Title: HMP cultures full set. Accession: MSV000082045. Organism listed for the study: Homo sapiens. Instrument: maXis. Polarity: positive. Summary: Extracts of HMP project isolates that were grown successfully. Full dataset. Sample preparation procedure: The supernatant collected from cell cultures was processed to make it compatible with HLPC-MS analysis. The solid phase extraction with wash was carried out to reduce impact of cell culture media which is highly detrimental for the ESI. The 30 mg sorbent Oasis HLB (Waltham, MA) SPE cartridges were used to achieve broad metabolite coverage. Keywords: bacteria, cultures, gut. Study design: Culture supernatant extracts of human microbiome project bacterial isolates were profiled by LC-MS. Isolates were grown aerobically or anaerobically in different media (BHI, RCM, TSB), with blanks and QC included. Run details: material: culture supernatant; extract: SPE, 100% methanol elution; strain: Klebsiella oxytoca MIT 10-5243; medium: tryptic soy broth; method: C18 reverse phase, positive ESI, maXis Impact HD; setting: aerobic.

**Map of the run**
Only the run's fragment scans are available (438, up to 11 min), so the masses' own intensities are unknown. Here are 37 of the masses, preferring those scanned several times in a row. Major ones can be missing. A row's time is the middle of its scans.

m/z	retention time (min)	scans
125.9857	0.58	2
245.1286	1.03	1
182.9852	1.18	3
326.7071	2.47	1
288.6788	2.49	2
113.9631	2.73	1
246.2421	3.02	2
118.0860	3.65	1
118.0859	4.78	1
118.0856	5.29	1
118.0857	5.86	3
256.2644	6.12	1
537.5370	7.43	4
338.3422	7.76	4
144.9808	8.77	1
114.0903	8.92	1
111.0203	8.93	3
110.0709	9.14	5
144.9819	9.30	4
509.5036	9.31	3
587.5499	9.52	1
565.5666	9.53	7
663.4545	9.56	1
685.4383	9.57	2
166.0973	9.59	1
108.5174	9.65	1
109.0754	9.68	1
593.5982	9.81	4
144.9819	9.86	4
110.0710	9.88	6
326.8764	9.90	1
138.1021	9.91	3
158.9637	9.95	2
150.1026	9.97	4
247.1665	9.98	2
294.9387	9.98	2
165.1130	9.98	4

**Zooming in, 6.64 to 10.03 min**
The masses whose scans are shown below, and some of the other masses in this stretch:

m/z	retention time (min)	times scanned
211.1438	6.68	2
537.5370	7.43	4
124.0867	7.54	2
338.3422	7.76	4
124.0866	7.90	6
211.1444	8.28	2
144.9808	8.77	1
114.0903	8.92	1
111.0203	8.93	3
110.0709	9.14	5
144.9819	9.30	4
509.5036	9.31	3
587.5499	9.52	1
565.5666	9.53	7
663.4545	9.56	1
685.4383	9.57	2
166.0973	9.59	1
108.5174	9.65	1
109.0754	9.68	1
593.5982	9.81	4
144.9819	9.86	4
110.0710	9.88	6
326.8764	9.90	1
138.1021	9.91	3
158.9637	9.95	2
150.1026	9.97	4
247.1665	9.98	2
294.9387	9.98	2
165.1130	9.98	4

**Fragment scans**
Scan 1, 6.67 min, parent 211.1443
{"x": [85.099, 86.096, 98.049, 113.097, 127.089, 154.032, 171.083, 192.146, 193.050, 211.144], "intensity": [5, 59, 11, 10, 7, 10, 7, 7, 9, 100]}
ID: Likely formula C11H18N2O2 ([M+H]+, ion C11H19N2O2+).
Assigned peaks: 211.144 C11H19N2O2+ (precursor); 113.097 C7H13O+ loss of C4H6N2O; 86.096 C5H12N+ loss of C6H7NO2

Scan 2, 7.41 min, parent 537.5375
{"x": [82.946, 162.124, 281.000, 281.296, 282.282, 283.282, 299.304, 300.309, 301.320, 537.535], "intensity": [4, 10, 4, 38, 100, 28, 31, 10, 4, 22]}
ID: The ion is C34H69N2O2+. This scan alone may not settle the call.

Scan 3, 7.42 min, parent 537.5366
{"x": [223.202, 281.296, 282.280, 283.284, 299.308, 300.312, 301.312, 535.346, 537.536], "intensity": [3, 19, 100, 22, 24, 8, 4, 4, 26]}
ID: [M+H]+ of C34H68N2O2; a weak lead is N-[2-(hexadecanoylamino)ethyl]hexadecanamide, CCCCCCCCCCCCCCCC(=O)NCCNC(=O)CCCCCCCCCCCCCCC or something close to it. Class: Fatty Acyls.
Assigned peaks: 537.536 C34H69N2O2+ (precursor); 282.280 C18H36NO+; 281.296 C18H37N2+

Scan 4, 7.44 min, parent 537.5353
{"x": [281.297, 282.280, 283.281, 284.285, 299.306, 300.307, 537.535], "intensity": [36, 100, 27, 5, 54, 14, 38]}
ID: [M+H]+ of C34H68N2O2; a weak lead is N-[2-(hexadecanoylamino)ethyl]hexadecanamide, CCCCCCCCCCCCCCCC(=O)NCCNC(=O)CCCCCCCCCCCCCCC or something close to it. This scan alone may not settle the call.
Assigned peaks: 537.535 C34H69N2O2+ (precursor); 299.306 C18H39N2O+; 282.280 C18H36NO+

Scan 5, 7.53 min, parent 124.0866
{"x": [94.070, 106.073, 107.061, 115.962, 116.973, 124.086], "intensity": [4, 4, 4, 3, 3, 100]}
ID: Likely formula C6H9N3 ([M+H]+, ion C6H10N3+).

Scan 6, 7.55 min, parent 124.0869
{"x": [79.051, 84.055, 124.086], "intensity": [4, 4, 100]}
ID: Likely formula C6H9N3 ([M+H]+, ion C6H10N3+). This scan alone may not settle the call.
Assigned peaks: 124.086 C6H10N3+ (precursor); 84.055 C3H6N3+ loss of C3H4
Structure candidates for C6H9N3 [M+H]+, most likely first: 2,5-dimethylpyrimidin-4-amine, Cc1ncc(C)c(N)n1, p=0.34; 3,3'-Iminobispropanenitrile, N#CCCNCCC#N, p=0.05; 6-amino-2,3,4,5-tetrahydropyridine-3-carbonitrile, N#CC1CCC(N)=NC1, p=0.05; something else, p=0.56

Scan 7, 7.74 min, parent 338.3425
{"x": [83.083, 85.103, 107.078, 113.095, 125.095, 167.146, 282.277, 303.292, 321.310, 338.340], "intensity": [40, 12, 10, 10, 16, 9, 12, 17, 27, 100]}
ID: Tentative composition C22H44NO+.

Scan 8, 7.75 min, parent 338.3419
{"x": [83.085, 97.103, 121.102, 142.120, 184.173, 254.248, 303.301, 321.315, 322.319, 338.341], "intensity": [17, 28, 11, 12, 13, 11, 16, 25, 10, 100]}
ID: The ion is C22H44NO+. This scan alone may not settle the call.

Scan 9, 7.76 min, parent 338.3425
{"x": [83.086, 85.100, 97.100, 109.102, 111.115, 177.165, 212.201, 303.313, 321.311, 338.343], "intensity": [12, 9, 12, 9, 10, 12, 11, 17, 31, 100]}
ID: The ion is C22H44NO+.

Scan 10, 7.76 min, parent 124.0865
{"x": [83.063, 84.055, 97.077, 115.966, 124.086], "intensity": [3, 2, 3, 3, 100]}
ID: The ion is C6H10N3+.

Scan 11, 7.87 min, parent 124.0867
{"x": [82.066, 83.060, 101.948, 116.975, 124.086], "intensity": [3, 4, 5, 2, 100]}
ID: The ion is C6H10N3+.
Assigned peaks: 124.086 C6H10N3+ (precursor); 83.060 C4H7N2+ loss of C2H3N; 82.066 C5H8N+ loss of CH2N2

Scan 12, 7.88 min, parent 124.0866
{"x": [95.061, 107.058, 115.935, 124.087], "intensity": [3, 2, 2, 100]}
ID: The ion is C6H10N3+. This scan alone may not settle the call.

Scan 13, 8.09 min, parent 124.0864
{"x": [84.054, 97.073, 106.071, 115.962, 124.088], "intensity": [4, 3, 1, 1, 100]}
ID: The ion is C6H10N3+. This scan alone may not settle the call.

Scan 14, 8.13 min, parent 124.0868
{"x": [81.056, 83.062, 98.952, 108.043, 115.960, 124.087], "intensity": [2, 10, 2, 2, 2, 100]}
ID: Tentative composition C6H10N3+.

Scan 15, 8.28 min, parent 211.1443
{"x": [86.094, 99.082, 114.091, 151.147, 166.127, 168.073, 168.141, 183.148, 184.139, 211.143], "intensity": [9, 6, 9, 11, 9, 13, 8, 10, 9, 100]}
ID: Tentative composition C11H19N2O2+.

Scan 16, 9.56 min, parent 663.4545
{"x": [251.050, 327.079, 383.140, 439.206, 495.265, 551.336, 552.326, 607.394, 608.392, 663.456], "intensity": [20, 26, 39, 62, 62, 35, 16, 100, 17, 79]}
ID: Likely formula C42H63O4P ([M+H]+, ion C42H64O4P+). This scan alone may not settle the call.
Assigned peaks: 663.456 C42H64O4P+ (precursor); 607.394 C38H56O4P+ loss of C4H8; 495.265 C30H40O4P+ loss of C12H24; 383.140 C22H24O4P+

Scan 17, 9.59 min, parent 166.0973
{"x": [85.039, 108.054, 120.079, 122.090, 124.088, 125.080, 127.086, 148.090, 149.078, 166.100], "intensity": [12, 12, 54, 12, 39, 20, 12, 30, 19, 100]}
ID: Small ions: 85.039 C3H5N2O+.

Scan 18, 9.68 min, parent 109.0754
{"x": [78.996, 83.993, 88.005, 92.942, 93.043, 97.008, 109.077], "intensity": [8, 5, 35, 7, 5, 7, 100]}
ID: Tentative composition C6H9N2+. This scan alone may not settle the call.

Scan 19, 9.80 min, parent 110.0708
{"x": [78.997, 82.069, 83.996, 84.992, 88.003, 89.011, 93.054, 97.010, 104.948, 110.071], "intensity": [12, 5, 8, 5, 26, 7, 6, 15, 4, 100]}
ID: Likely formula C5H7N3 ([M+H]+, ion C5H8N3+).

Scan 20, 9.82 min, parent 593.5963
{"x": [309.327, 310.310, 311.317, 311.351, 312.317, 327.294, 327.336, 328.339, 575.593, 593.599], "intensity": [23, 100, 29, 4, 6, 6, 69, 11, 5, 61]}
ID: Likely CCCCCCCCCCCCCCCCCC(=O)NCCNC(=O)CCCCCCCCCCCCCCCCC or a close isomer (C38H76N2O2, [M+H]+). Class: Fatty Acyls.
Assigned peaks: 593.599 C38H77N2O2+ (precursor); 327.336 C20H43N2O+; 310.310 C20H40NO+; 309.327 C20H41N2+

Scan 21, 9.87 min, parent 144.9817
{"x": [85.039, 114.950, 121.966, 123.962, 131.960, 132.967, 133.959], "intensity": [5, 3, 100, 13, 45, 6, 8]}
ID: Reads as inorganic or metal-containing ion.

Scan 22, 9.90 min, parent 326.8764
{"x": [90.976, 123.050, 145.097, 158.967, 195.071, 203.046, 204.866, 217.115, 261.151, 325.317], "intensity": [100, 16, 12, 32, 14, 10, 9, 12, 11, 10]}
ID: Likely salt cluster ion: C2H4O4Cl2F3Na3K+. This scan alone may not settle the call.

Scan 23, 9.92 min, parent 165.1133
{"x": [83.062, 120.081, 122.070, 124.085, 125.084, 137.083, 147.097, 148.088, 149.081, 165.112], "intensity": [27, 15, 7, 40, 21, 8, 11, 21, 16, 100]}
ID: The ion is C8H13N4+. This scan alone may not settle the call.

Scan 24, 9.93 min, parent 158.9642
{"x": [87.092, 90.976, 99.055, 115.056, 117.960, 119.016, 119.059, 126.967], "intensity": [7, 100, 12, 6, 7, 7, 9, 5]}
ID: Reads as salt cluster ion. This scan alone may not settle the call.

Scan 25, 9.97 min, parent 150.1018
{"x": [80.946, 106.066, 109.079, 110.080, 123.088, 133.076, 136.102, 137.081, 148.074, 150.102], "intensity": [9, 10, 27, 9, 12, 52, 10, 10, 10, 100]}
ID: Tentative composition C8H12N3+.

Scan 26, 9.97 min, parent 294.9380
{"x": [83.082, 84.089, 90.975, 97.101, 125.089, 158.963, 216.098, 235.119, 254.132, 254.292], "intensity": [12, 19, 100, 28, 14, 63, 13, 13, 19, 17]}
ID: Unknown.

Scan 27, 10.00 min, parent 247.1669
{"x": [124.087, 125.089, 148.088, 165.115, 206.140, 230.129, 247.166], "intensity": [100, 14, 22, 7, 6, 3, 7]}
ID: The ion is C12H19N6+. This scan alone may not settle the call.
Assigned peaks: 247.166 C12H19N6+ (precursor); 206.140 C10H16N5+ loss of C2H3N; 124.087 C6H10N3+ loss of C6H9N3

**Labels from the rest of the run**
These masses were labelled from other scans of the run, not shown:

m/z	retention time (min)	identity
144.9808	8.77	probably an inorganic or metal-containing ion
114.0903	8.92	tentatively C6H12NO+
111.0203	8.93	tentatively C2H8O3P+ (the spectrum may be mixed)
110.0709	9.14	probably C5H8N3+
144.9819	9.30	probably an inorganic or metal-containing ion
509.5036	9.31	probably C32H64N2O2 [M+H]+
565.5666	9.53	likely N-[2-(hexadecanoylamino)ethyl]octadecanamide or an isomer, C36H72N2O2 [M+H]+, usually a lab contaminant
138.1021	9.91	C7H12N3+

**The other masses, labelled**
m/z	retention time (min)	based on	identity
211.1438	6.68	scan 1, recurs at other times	probably C11H18N2O2 [M+H]+ (perhaps background, or a peak's tail)
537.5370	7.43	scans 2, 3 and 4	tentatively N-[2-(hexadecanoylamino)ethyl]hexadecanamide or an isomer, C34H68N2O2 [M+H]+, usually a lab contaminant
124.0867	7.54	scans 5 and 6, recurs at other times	probably C6H9N3 [M+H]+ (perhaps background, or a peak's tail)
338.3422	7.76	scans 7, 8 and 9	tentatively C22H44NO+
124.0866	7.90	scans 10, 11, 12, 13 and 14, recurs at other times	probably C6H10N3+ (perhaps background, or a peak's tail)
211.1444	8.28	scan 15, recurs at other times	tentatively C11H19N2O2+ (perhaps background, or a peak's tail)
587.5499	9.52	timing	probably [M+Na]+ of the molecule that gives 565.5666 (likely N-[2-(hexadecanoylamino)ethyl]octadecanamide or an isomer), usually a lab contaminant
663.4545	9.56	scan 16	probably C42H63O4P [M+H]+
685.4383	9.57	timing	probably [M+Na]+ of the molecule that gives 663.4545 (C42H63O4P)
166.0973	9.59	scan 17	no label
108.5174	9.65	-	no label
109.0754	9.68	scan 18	tentatively C6H9N2+
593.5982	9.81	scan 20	likely CCCCCCCCCCCCCCCCCC(=O)NCCNC(=O)CCCCCCCCCCCCCCCCC or an isomer, C38H76N2O2 [M+H]+, usually a lab contaminant
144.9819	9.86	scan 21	probably an inorganic or metal-containing ion
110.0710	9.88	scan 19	probably C5H7N3 [M+H]+
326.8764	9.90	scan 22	probably a salt cluster ion
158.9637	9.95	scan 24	probably a salt cluster ion
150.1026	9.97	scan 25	tentatively C8H12N3+
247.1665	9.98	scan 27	probably C12H19N6+
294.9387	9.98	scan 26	no label
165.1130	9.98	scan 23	probably C8H13N4+

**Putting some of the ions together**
- At 9.53 min, 2 masses probably come from one molecule, likely N-[2-(hexadecanoylamino)ethyl]octadecanamide or an isomer (C36H72N2O2), usually a lab contaminant: 565.5666 [M+H]+ and 587.5499 [M+Na]+.
- At 9.56 min, 2 masses probably come from one molecule, C42H63O4P: 663.4545 [M+H]+ and 685.4383 [M+Na]+.